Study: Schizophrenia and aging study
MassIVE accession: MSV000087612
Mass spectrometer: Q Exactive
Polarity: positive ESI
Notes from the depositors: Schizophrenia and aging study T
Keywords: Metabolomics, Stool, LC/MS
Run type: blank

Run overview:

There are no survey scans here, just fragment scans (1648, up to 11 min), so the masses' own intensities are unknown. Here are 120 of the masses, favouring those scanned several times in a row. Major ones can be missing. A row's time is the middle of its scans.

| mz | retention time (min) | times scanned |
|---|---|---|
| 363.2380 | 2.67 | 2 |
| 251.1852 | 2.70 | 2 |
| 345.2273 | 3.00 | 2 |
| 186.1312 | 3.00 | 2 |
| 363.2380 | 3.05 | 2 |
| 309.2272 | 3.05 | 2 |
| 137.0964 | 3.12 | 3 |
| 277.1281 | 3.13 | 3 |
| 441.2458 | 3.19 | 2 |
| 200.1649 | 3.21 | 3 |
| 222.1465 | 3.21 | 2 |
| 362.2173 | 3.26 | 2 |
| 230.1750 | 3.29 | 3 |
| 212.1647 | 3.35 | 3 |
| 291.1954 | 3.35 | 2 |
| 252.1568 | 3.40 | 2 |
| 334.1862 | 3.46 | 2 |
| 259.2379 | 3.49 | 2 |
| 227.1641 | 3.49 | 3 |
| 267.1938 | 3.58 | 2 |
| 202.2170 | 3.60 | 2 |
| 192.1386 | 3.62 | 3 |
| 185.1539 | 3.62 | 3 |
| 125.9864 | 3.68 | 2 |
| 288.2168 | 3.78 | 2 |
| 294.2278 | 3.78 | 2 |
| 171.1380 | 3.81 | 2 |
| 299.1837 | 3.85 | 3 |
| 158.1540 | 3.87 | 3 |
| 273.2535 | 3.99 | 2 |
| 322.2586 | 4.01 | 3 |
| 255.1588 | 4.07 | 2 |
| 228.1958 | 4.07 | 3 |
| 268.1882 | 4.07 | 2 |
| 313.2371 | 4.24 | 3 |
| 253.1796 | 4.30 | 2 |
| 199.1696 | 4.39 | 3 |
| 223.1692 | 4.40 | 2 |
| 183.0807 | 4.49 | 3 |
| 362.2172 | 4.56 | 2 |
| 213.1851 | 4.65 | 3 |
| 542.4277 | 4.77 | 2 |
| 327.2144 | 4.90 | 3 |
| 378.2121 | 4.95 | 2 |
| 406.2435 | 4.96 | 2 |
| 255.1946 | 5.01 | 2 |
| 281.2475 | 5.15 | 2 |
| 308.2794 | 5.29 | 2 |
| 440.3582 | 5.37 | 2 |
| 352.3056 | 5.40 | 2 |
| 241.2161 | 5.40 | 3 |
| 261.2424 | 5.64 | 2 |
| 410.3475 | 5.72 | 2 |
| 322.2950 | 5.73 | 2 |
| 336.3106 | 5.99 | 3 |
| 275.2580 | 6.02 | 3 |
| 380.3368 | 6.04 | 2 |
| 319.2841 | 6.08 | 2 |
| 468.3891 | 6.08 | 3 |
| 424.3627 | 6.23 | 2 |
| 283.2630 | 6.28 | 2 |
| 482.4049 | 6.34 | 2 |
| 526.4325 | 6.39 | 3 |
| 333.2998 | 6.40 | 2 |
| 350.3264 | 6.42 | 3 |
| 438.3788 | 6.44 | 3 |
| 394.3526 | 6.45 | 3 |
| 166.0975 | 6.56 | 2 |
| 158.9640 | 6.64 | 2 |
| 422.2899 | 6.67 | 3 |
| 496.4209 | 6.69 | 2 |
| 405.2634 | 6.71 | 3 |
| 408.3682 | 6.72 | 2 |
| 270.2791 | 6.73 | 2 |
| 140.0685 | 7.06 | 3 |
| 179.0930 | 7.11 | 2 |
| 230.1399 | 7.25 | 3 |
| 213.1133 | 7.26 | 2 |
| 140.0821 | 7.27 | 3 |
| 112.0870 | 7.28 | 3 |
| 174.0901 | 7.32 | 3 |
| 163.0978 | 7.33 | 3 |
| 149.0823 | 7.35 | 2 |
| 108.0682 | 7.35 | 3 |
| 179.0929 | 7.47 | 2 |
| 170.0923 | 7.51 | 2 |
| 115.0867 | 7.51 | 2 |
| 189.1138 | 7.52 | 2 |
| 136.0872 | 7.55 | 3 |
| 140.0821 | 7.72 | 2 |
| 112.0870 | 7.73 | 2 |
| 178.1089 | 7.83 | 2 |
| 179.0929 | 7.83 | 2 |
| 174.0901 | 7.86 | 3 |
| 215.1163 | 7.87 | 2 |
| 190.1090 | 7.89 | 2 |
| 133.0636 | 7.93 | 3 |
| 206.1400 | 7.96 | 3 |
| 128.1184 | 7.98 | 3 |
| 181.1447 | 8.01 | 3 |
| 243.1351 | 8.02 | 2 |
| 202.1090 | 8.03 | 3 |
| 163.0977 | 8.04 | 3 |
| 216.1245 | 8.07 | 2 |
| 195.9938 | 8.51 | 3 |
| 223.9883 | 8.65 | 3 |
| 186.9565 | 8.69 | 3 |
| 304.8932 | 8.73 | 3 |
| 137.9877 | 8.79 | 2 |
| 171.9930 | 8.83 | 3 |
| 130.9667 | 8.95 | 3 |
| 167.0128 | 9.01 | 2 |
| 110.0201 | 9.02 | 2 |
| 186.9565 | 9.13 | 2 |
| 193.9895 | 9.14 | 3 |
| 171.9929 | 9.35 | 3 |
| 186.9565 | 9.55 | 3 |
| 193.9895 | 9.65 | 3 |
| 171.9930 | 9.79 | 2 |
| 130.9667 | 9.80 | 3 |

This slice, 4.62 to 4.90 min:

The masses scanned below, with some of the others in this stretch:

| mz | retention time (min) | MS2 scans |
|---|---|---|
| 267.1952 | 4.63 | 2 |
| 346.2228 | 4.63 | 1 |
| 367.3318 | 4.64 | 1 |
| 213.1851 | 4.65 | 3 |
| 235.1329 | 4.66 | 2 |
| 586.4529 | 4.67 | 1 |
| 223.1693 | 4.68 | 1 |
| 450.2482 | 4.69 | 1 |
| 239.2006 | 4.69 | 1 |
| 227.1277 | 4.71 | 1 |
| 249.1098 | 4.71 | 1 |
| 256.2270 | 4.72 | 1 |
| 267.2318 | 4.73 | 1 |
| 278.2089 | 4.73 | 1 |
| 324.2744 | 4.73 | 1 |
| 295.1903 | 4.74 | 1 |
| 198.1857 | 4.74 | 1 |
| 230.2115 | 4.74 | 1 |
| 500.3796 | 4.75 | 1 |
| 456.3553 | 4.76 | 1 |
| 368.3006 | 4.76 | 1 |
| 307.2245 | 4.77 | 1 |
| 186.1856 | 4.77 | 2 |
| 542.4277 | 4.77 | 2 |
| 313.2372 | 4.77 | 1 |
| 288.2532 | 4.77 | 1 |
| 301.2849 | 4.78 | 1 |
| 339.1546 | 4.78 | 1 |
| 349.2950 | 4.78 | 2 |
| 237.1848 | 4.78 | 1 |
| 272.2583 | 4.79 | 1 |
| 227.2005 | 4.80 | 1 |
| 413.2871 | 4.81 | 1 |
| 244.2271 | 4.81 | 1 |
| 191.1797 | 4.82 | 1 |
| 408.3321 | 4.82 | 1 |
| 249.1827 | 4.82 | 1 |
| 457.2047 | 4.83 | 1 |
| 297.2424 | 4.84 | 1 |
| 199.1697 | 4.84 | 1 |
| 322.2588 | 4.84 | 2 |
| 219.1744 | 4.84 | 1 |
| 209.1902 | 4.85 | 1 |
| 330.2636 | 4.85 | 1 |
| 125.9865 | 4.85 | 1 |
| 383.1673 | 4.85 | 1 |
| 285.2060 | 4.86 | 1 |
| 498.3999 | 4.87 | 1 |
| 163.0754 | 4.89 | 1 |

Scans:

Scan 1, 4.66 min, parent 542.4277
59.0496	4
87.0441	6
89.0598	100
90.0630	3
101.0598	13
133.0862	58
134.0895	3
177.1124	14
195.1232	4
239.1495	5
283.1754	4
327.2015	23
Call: C27H60NO9+; most likely C27H56O9 as [M+NH4]+. No structure assigned. Estimated probability 0.96.
Structure candidates for C27H56O9 [M+NH4]+, most likely first:
- CCCCCCCCCCCOCCOCCOCCOCCOCCOCCOCCOCCO, p=0.18
- CCCCCCCCCC(C)OCCOCCOCCOCCOCCOCCOCCOCCO (in silico), p=0.10
- CCCCCCCCC(CC)OCCOCCOCCOCCOCCOCCOCCOCCO (in silico), p=0.04
- none of these, p=0.68
Peaks:
- m/z 327.2015 C14H31O8+
- m/z 239.1495 C10H23O6+
- m/z 177.1124 C8H17O4+
- m/z 133.0862 C6H13O3+
- m/z 101.0598 C5H9O2+
- m/z 89.0598 C4H9O2+
- m/z 87.0441 C4H7O2+

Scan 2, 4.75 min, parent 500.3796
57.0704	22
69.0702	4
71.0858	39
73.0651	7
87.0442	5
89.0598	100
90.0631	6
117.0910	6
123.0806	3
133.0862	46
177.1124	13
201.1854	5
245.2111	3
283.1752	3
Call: [M+NH4]+ of C24H50O9; best candidate, uncertain: CCCCCCCCOCCOCCOCCOCCOCCOCCOCCOCCO. Estimated probability 0.64. Class: Organooxygen compounds.
Structure candidates for C24H50O9 [M+NH4]+, most likely first:
- CCCCCCCCOCCOCCOCCOCCOCCOCCOCCOCCO, p=0.64
- none of these, p=0.36
Peaks:
- m/z 201.1854 C12H25O2+
- m/z 177.1124 C8H17O4+
- m/z 133.0862 C6H13O3+
- m/z 117.0910 C6H13O2+
- m/z 89.0598 C4H9O2+
- m/z 87.0442 C4H7O2+
- m/z 73.0651 C4H9O+
- m/z 71.0858 C5H11+
- m/z 69.0702 C5H9+
- m/z 57.0704 C4H9+

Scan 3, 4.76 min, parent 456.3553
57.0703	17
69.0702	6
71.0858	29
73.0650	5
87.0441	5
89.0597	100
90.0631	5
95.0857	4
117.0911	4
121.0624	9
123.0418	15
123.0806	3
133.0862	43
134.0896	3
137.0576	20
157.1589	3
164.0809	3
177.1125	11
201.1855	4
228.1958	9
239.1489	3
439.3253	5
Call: C22H50NO8+; most likely C22H46O8 as [M+NH4]+. No structure assigned. Estimated probability 0.95. Class: Organooxygen compounds.
Structure candidates for C22H46O8 [M+NH4]+, most likely first:
- CCCCCCCCOCCOCCOCCOCCOCCOCCOCCO, p=0.47
- CCCCC(CC)COCCOCCOCCOCCOCCOCCOCCO, p=0.09
- none of these, p=0.44
Peaks:
- m/z 228.1958 C13H26NO2+
- m/z 201.1855 C12H25O2+
- m/z 177.1125 C8H17O4+
- m/z 133.0862 C6H13O3+
- m/z 117.0911 C6H13O2+
- m/z 89.0597 C4H9O2+
- m/z 87.0441 C4H7O2+
- m/z 73.0650 C4H9O+
- m/z 71.0858 C5H11+
- m/z 69.0702 C5H9+
- m/z 57.0703 C4H9+

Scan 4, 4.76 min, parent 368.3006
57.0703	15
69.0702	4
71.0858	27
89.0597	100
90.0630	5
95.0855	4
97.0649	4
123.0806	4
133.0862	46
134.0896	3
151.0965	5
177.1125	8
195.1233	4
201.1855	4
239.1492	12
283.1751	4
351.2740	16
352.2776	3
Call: C18H42NO6+; most likely C18H38O6 as [M+NH4]+. No structure assigned. Estimated probability 0.99. Class: Organooxygen compounds.
Structure candidates for C18H38O6 [M+NH4]+, most likely first:
- 3,6,9,12,15-Pentaoxatricosan-1-ol, CCCCCCCCOCCOCCOCCOCCOCCO, p=0.29
- CCC(C)CCCCOCCOCCOCCOCCOCCO, p=0.11
- none of these, p=0.60
Peaks:
- m/z 351.2740 C18H39O6+
- m/z 239.1492 C10H23O6+
- m/z 177.1125 C8H17O4+
- m/z 151.0965 C6H15O4+
- m/z 133.0862 C6H13O3+
- m/z 123.0806 C8H11O+
- m/z 97.0649 C6H9O+
- m/z 95.0855 C7H11+
- m/z 89.0597 C4H9O2+
- m/z 71.0858 C5H11+
- m/z 57.0703 C4H9+

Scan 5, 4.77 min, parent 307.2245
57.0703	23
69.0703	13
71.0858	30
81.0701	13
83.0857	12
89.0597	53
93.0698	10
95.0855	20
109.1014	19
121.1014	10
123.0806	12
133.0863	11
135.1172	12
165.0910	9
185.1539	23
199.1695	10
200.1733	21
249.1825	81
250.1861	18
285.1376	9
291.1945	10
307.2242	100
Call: Best ion formula, uncertain: C17H32NaO3+. Possibly formed in the source. Estimated probability 0.52.
Peaks:
- m/z 307.2242 C17H32NaO3+ precursor
- m/z 249.1825 C14H26NaO2+
- m/z 199.1695 C12H23O2+
- m/z 185.1539 C11H21O2+
- m/z 135.1172 C10H15+
- m/z 123.0806 C8H11O+
- m/z 121.1014 C9H13+
- m/z 109.1014 C8H13+
- m/z 95.0855 C7H11+
- m/z 93.0698 C7H9+
- m/z 83.0857 C6H11+
- m/z 81.0701 C6H9+
- m/z 71.0858 C5H11+
- m/z 69.0703 C5H9+
- m/z 57.0703 C4H9+

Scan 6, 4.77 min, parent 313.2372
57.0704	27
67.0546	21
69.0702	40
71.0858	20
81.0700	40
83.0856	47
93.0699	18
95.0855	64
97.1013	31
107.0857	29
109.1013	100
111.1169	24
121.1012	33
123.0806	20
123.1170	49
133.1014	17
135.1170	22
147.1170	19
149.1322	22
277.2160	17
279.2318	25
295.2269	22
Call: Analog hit: FA 18:2;O | [M+H]+ | delta +15.9949 | +O. Likely C18H32O4, observed as [M+H]+. Probably an extra oxygen (hydroxylated or oxidized form); the site is not known. Treat the relationship as a lead only.
Peaks:
- m/z 295.2269 C18H31O3+
- m/z 277.2160 C18H29O2+
- m/z 149.1322 C11H17+
- m/z 147.1170 C11H15+
- m/z 135.1170 C10H15+
- m/z 133.1014 C10H13+
- m/z 123.1170 C9H15+
- m/z 123.0806 C8H11O+
- m/z 121.1012 C9H13+
- m/z 111.1169 C8H15+
- m/z 109.1013 C8H13+
- m/z 107.0857 C8H11+
- m/z 97.1013 C7H13+
- m/z 95.0855 C7H11+
- m/z 93.0699 C7H9+
- m/z 83.0856 C6H11+
- m/z 81.0700 C6H9+
- m/z 71.0858 C5H11+
- m/z 69.0702 C5H9+
- m/z 67.0546 C5H7+
- m/z 57.0704 C4H9+

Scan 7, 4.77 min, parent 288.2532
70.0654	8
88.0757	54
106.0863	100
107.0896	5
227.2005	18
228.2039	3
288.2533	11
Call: Level 2: Lauryl diethanolamide | C16H33NO3 | [M+H]+ | CCCCCCCCCCCC(=O)N(CCO)CCO Branching and double-bond position are not determined by this spectrum.
Peaks:
- m/z 288.2533 C16H34NO3+ precursor
- m/z 227.2005 C14H27O2+
- m/z 106.0863 C4H12NO2+
- m/z 88.0757 C4H10NO+
- m/z 70.0654 C4H8N+

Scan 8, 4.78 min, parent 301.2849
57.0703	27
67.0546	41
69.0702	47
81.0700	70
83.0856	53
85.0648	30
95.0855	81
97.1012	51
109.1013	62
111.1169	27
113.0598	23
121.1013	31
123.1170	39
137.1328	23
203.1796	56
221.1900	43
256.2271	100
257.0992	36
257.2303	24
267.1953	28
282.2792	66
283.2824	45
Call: Tentatively lauramidopropyl dimethylamine oxide, CCCCCCCCCCCC(=O)NCCC[N+](C)(C)[O-] or a related isomer (C17H36N2O2, [M+H]+). Estimated probability 0.70. Class: Fatty Acyls. A better scan would help confirm this.
Peaks:
- m/z 256.2271 C15H30NO2+
- m/z 137.1328 C10H17+
- m/z 123.1170 C9H15+
- m/z 121.1013 C9H13+
- m/z 113.0598 C6H9O2+
- m/z 111.1169 C8H15+
- m/z 109.1013 C8H13+
- m/z 97.1012 C7H13+
- m/z 95.0855 C7H11+
- m/z 85.0648 C5H9O+
- m/z 83.0856 C6H11+
- m/z 81.0700 C6H9+
- m/z 69.0702 C5H9+
- m/z 67.0546 C5H7+
- m/z 57.0703 C4H9+

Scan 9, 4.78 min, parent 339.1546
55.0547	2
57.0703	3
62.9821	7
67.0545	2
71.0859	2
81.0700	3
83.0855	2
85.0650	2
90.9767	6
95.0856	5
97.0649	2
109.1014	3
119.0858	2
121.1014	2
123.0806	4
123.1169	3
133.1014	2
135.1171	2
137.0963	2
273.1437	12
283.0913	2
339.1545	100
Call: Best ion formula, uncertain: C16H23N2O6+. This spectrum alone may not be enough to confirm it. Estimated probability 0.58.
Peaks:
- m/z 339.1545 C16H23N2O6+ precursor
- m/z 137.0963 C9H13O+
- m/z 135.1171 C10H15+
- m/z 133.1014 C10H13+
- m/z 123.1169 C9H15+
- m/z 123.0806 C8H11O+
- m/z 121.1014 C9H13+
- m/z 119.0858 C9H11+
- m/z 109.1014 C8H13+
- m/z 97.0649 C6H9O+
- m/z 95.0856 C7H11+
- m/z 85.0650 C5H9O+
- m/z 83.0855 C6H11+
- m/z 81.0700 C6H9+
- m/z 71.0859 C5H11+
- m/z 67.0545 C5H7+
- m/z 57.0703 C4H9+
- m/z 55.0547 C4H7+

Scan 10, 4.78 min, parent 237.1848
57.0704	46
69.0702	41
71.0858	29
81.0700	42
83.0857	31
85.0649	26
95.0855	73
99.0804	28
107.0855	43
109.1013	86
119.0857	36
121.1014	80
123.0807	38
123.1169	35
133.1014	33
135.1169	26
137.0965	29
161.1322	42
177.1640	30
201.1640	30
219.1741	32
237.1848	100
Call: Ion formula C15H25O2+; adduct and structure open. Estimated probability 0.99.
Peaks:
- m/z 237.1848 C15H25O2+ precursor
- m/z 219.1741 C15H23O+
- m/z 201.1640 C15H21+
- m/z 177.1640 C13H21+
- m/z 161.1322 C12H17+
- m/z 137.0965 C9H13O+
- m/z 135.1169 C10H15+
- m/z 133.1014 C10H13+
- m/z 123.1169 C9H15+
- m/z 123.0807 C8H11O+
- m/z 121.1014 C9H13+
- m/z 119.0857 C9H11+
- m/z 109.1013 C8H13+
- m/z 107.0855 C8H11+
- m/z 99.0804 C6H11O+
- m/z 95.0855 C7H11+
- m/z 85.0649 C5H9O+
- m/z 83.0857 C6H11+
- m/z 81.0700 C6H9+
- m/z 71.0858 C5H11+
- m/z 69.0702 C5H9+
- m/z 57.0704 C4H9+

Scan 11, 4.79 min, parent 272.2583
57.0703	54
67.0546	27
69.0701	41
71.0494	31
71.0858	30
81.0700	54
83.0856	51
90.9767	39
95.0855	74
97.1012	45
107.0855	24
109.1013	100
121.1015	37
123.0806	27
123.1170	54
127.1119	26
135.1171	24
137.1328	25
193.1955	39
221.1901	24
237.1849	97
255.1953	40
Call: C16H34NO2+; most likely C16H30O2 as [M+NH4]+. No structure assigned. Estimated probability 0.81.
Peaks:
- m/z 193.1955 C14H25+
- m/z 137.1328 C10H17+
- m/z 135.1171 C10H15+
- m/z 127.1119 C8H15O+
- m/z 123.1170 C9H15+
- m/z 123.0806 C8H11O+
- m/z 121.1015 C9H13+
- m/z 109.1013 C8H13+
- m/z 107.0855 C8H11+
- m/z 97.1012 C7H13+
- m/z 95.0855 C7H11+
- m/z 83.0856 C6H11+
- m/z 81.0700 C6H9+
- m/z 71.0858 C5H11+
- m/z 71.0494 C4H7O+
- m/z 69.0701 C5H9+
- m/z 67.0546 C5H7+
- m/z 57.0703 C4H9+

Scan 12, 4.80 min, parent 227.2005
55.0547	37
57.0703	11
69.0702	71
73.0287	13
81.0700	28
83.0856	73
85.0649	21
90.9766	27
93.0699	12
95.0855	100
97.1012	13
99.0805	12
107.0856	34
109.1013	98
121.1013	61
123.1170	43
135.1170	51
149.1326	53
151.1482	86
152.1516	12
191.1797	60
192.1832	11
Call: Ion formula C14H27O2+; adduct and structure open. Estimated probability 1.00.
Peaks:
- m/z 191.1797 C14H23+
- m/z 151.1482 C11H19+
- m/z 149.1326 C11H17+
- m/z 123.1170 C9H15+
- m/z 121.1013 C9H13+
- m/z 109.1013 C8H13+
- m/z 107.0856 C8H11+
- m/z 99.0805 C6H11O+
- m/z 97.1012 C7H13+
- m/z 95.0855 C7H11+
- m/z 93.0699 C7H9+
- m/z 85.0649 C5H9O+
- m/z 83.0856 C6H11+
- m/z 81.0700 C6H9+
- m/z 73.0287 C3H5O2+
- m/z 69.0702 C5H9+
- m/z 57.0703 C4H9+
- m/z 55.0547 C4H7+

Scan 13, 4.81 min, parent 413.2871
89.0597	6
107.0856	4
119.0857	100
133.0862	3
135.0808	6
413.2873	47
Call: C21H42NaO6+; most likely C21H42O6 as [M+Na]+. No structure assigned. Another ion of the same compound would help confirm this. Estimated probability 0.88.
Peaks:
- m/z 413.2873 C21H42NaO6+ precursor
- m/z 135.0808 C9H11O+
- m/z 119.0857 C9H11+

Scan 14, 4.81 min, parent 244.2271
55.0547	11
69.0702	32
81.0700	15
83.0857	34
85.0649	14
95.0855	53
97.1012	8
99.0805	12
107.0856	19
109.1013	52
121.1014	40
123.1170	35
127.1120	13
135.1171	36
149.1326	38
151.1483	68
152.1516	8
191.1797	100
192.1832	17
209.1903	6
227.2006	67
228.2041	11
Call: Ion formula C14H30NO2+; adduct and structure open. Estimated probability 1.00.
Peaks:
- m/z 227.2006 C14H27O2+
- m/z 209.1903 C14H25O+
- m/z 191.1797 C14H23+
- m/z 151.1483 C11H19+
- m/z 149.1326 C11H17+
- m/z 127.1120 C8H15O+
- m/z 123.1170 C9H15+
- m/z 121.1014 C9H13+
- m/z 109.1013 C8H13+
- m/z 107.0856 C8H11+
- m/z 99.0805 C6H11O+
- m/z 97.1012 C7H13+
- m/z 95.0855 C7H11+
- m/z 85.0649 C5H9O+
- m/z 83.0857 C6H11+
- m/z 81.0700 C6H9+
- m/z 69.0702 C5H9+
- m/z 55.0547 C4H7+

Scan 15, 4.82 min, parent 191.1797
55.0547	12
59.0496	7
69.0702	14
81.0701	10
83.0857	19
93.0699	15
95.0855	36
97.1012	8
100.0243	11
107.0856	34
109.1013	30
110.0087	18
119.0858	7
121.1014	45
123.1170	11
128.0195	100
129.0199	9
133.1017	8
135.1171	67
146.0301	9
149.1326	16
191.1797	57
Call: Best ion formula, uncertain: C14H23+. Estimated probability 0.81.
Peaks:
- m/z 191.1797 C14H23+ precursor
- m/z 149.1326 C11H17+
- m/z 135.1171 C10H15+
- m/z 133.1017 C10H13+
- m/z 123.1170 C9H15+
- m/z 121.1014 C9H13+
- m/z 119.0858 C9H11+
- m/z 109.1013 C8H13+
- m/z 107.0856 C8H11+
- m/z 97.1012 C7H13+
- m/z 95.0855 C7H11+
- m/z 93.0699 C7H9+
- m/z 83.0857 C6H11+
- m/z 81.0701 C6H9+
- m/z 69.0702 C5H9+
- m/z 55.0547 C4H7+

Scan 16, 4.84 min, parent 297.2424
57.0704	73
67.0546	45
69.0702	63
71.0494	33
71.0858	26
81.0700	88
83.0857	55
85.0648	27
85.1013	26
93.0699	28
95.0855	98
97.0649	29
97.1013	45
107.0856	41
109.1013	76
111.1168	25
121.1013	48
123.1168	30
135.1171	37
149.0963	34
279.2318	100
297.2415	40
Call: Ion formula C18H33O3+; adduct and structure open. Estimated probability 1.00.
Peaks:
- m/z 297.2415 C18H33O3+ precursor
- m/z 279.2318 C18H31O2+
- m/z 149.0963 C10H13O+
- m/z 135.1171 C10H15+
- m/z 123.1168 C9H15+
- m/z 121.1013 C9H13+
- m/z 111.1168 C8H15+
- m/z 109.1013 C8H13+
- m/z 107.0856 C8H11+
- m/z 97.1013 C7H13+
- m/z 97.0649 C6H9O+
- m/z 95.0855 C7H11+
- m/z 93.0699 C7H9+
- m/z 85.1013 C6H13+
- m/z 85.0648 C5H9O+
- m/z 83.0857 C6H11+
- m/z 81.0700 C6H9+
- m/z 71.0858 C5H11+
- m/z 71.0494 C4H7O+
- m/z 69.0702 C5H9+
- m/z 67.0546 C5H7+
- m/z 57.0704 C4H9+

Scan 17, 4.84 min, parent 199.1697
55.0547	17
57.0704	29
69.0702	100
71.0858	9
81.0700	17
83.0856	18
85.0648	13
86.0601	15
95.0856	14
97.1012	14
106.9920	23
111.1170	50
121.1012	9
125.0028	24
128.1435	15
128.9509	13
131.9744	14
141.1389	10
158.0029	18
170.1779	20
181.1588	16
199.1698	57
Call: Ion formula C12H23O2+; adduct and structure open. Estimated probability 0.99.
Peaks:
- m/z 199.1698 C12H23O2+ precursor
- m/z 181.1588 C12H21O+
- m/z 121.1012 C9H13+
- m/z 111.1170 C8H15+
- m/z 97.1012 C7H13+
- m/z 95.0856 C7H11+
- m/z 85.0648 C5H9O+
- m/z 83.0856 C6H11+
- m/z 81.0700 C6H9+
- m/z 71.0858 C5H11+
- m/z 69.0702 C5H9+
- m/z 57.0704 C4H9+
- m/z 55.0547 C4H7+

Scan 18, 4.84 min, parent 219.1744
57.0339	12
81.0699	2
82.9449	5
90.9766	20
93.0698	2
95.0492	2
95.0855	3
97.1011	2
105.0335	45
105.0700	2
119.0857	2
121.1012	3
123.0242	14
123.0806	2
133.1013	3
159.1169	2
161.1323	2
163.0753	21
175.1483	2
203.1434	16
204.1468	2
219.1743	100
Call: Ion formula C15H23O+; adduct and structure open. Estimated probability 1.00.
Peaks:
- m/z 219.1743 C15H23O+ precursor
- m/z 203.1434 C14H19O+
- m/z 175.1483 C13H19+
- m/z 161.1323 C12H17+
- m/z 159.1169 C12H15+
- m/z 133.1013 C10H13+
- m/z 121.1012 C9H13+
- m/z 119.0857 C9H11+
- m/z 105.0700 C8H9+
- m/z 105.0335 C7H5O+
- m/z 97.1011 C7H13+
- m/z 95.0855 C7H11+
- m/z 93.0698 C7H9+
- m/z 81.0699 C6H9+
- m/z 57.0339 C3H5O+

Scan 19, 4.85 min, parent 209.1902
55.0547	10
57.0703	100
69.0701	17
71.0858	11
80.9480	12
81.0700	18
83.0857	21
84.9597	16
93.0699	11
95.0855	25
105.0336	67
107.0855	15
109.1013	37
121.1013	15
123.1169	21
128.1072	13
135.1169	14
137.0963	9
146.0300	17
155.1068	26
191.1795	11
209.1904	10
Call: Ion formula C14H25O+; adduct and structure open. Estimated probability 1.00.
Peaks:
- m/z 209.1904 C14H25O+ precursor
- m/z 191.1795 C14H23+
- m/z 137.0963 C9H13O+
- m/z 135.1169 C10H15+
- m/z 123.1169 C9H15+
- m/z 121.1013 C9H13+
- m/z 109.1013 C8H13+
- m/z 107.0855 C8H11+
- m/z 95.0855 C7H11+
- m/z 93.0699 C7H9+
- m/z 83.0857 C6H11+
- m/z 81.0700 C6H9+
- m/z 71.0858 C5H11+
- m/z 69.0701 C5H9+
- m/z 57.0703 C4H9+
- m/z 55.0547 C4H7+

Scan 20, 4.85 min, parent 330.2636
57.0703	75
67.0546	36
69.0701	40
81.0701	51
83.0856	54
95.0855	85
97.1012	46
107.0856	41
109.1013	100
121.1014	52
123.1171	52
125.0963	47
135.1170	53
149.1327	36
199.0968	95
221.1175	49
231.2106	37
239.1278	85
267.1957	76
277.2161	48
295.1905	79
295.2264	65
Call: Appears at about the same time as scan 6, and together they fit one molecule, C18H32O4, as [M+H]+ there and [M+NH4]+ here. So this ion is probably C18H36NO4+.
Peaks:
- m/z 295.2264 C18H31O3+
- m/z 277.2161 C18H29O2+
- m/z 267.1957 C16H27O3+
- m/z 231.2106 C17H27+
- m/z 149.1327 C11H17+
- m/z 135.1170 C10H15+
- m/z 125.0963 C8H13O+
- m/z 123.1171 C9H15+
- m/z 121.1014 C9H13+
- m/z 109.1013 C8H13+
- m/z 107.0856 C8H11+
- m/z 97.1012 C7H13+
- m/z 95.0855 C7H11+
- m/z 83.0856 C6H11+
- m/z 81.0701 C6H9+
- m/z 69.0701 C5H9+
- m/z 67.0546 C5H7+
- m/z 57.0703 C4H9+

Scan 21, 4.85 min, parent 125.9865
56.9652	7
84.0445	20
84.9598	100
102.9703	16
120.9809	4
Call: Probably not a sample metabolite as such: calcium adduct ion, CaC3H4NO2+. Estimated probability 0.65.

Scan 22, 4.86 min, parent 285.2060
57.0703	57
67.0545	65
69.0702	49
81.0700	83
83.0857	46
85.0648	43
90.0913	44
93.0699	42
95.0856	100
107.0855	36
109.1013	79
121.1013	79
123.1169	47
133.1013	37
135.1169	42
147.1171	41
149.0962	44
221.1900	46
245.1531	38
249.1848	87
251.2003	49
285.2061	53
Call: Ion formula C16H29O4+; adduct and structure open. Estimated probability 1.00.
Peaks:
- m/z 285.2061 C16H29O4+ precursor
- m/z 249.1848 C16H25O2+
- m/z 221.1900 C15H25O+
- m/z 149.0962 C10H13O+
- m/z 147.1171 C11H15+
- m/z 135.1169 C10H15+
- m/z 133.1013 C10H13+
- m/z 123.1169 C9H15+
- m/z 121.1013 C9H13+
- m/z 109.1013 C8H13+
- m/z 107.0855 C8H11+
- m/z 95.0856 C7H11+
- m/z 93.0699 C7H9+
- m/z 85.0648 C5H9O+
- m/z 83.0857 C6H11+
- m/z 81.0700 C6H9+
- m/z 69.0702 C5H9+
- m/z 67.0545 C5H7+
- m/z 57.0703 C4H9+

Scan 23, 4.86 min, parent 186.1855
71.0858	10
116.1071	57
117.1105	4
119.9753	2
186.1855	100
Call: C11H24NO+; most likely C11H23NO as [M+H]+. No structure assigned. Estimated probability 0.99.
Structure candidates for C11H23NO [M+H]+, most likely first:
- 4-methyl-N-(2-methylbutyl)pentanamide, CCC(C)CNC(=O)CCC(C)C, p=0.18
- CCC(C)CNC(=O)C(C)C(C)C (in silico), p=0.13
- N-[(2S)-2-methylbutyl]hexanamide, CCCCCC(=O)NCC(C)CC, p=0.11
- N-pentylhexanamide, CCCCCNC(=O)CCCCC, p=0.05
- 3-methyl-N-(2-methylbutyl)pentanamide, CCC(C)CNC(=O)CC(C)CC, p=0.03
- none of these, p=0.50
Peaks:
- m/z 186.1855 C11H24NO+ precursor
- m/z 116.1071 C6H14NO+
- m/z 71.0858 C5H11+

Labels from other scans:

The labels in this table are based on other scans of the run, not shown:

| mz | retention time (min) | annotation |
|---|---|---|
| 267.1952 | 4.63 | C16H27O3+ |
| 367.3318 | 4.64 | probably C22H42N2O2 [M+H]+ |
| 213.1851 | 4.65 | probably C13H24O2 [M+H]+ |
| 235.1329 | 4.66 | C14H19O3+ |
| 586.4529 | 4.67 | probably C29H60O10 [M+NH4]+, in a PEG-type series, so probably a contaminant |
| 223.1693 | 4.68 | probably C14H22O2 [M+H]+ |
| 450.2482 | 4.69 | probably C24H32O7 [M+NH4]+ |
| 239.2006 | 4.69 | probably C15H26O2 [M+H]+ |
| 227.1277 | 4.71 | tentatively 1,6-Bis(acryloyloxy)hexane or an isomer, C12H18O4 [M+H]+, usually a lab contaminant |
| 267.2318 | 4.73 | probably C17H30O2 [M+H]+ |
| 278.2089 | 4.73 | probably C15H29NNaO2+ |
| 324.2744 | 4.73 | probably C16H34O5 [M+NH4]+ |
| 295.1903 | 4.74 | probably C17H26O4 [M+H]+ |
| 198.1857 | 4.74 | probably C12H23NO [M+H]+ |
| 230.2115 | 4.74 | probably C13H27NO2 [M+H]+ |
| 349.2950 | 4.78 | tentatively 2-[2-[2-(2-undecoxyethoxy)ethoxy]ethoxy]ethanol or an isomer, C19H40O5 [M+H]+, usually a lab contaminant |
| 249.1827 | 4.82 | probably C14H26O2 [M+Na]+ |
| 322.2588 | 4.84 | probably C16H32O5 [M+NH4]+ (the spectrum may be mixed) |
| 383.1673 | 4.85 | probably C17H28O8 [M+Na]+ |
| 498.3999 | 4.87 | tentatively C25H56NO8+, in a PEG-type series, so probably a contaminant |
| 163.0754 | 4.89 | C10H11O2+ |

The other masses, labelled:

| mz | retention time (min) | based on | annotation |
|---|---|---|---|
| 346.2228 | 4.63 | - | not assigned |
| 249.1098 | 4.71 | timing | probably [M+Na]+ of the molecule that gives 227.1277 (tentatively 1,6-Bis(acryloyloxy)hexane or an isomer), usually a lab contaminant |
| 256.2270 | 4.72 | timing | probably [M+NH4]+ of the molecule that gives 239.2006 (C15H26O2) |
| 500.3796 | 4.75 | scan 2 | tentatively CCCCCCCCOCCOCCOCCOCCOCCOCCOCCOCCO, C24H50O9 [M+NH4]+, usually a lab contaminant |
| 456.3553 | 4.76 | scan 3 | probably C22H46O8 [M+NH4]+ |
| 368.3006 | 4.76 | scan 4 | probably C18H38O6 [M+NH4]+ |
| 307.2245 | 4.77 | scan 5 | tentatively C17H32NaO3+ |
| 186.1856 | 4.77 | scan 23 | probably C11H23NO [M+H]+ |
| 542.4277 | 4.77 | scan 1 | probably C27H56O9 [M+NH4]+, in a PEG-type series, so probably a contaminant |
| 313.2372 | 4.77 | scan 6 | probably C18H32O4 [M+H]+ |
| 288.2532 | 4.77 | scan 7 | putatively Lauryl diethanolamide or an isomer, C16H33NO3 [M+H]+, usually a lab contaminant |
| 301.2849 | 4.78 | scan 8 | tentatively lauramidopropyl dimethylamine oxide or an isomer, C17H36N2O2 [M+H]+, usually a lab contaminant |
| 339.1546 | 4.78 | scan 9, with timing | tentatively C16H23N2O6+, though it may just be [M+2Na-H]+ of the molecule that gives 295.1903 (C17H26O4) |
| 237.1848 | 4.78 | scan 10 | C15H25O2+ |
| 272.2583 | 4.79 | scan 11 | probably C16H30O2 [M+NH4]+ |
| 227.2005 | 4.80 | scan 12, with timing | probably [M+H]+ of the molecule that gives 249.1827 (C14H26O2) |
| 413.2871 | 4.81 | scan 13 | probably C21H42O6 [M+Na]+ |
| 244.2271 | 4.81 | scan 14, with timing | probably [M+NH4]+ of the molecule that gives 249.1827 (C14H26O2) |
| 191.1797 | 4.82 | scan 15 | tentatively C14H23+ |
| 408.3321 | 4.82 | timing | probably [M+NH4]+ of the molecule that gives 413.2871 (C21H42O6) |
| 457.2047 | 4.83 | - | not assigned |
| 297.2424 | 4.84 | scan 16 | C18H33O3+ |
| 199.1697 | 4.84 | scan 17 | C12H23O2+ |
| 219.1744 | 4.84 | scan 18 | C15H23O+ |
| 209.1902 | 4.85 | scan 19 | C14H25O+ |
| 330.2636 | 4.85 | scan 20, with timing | probably [M+NH4]+ of the molecule that gives 313.2372 (C18H32O4) |
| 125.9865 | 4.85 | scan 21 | probably a calcium adduct ion |
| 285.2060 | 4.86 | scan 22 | C16H29O4+ |

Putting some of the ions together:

- At 4.69 min, 2 masses probably come from one molecule, C15H26O2: 239.2006 [M+H]+ and 256.2270 [M+NH4]+.
- At 4.71 min, 2 masses probably come from one molecule, tentatively 1,6-Bis(acryloyloxy)hexane or an isomer (C12H18O4), usually a lab contaminant: 227.1277 [M+H]+ and 249.1098 [M+Na]+.
- At 4.77 min, 2 masses probably come from one molecule, C18H32O4: 313.2372 [M+H]+ and 330.2636 [M+NH4]+.
- At 4.81 min, 2 masses probably come from one molecule, C21H42O6: 413.2871 [M+Na]+ and 408.3321 [M+NH4]+.
- At 4.82 min, 3 masses probably come from one molecule, C14H26O2: 249.1827 [M+Na]+, 227.2005 [M+H]+ and 244.2271 [M+NH4]+.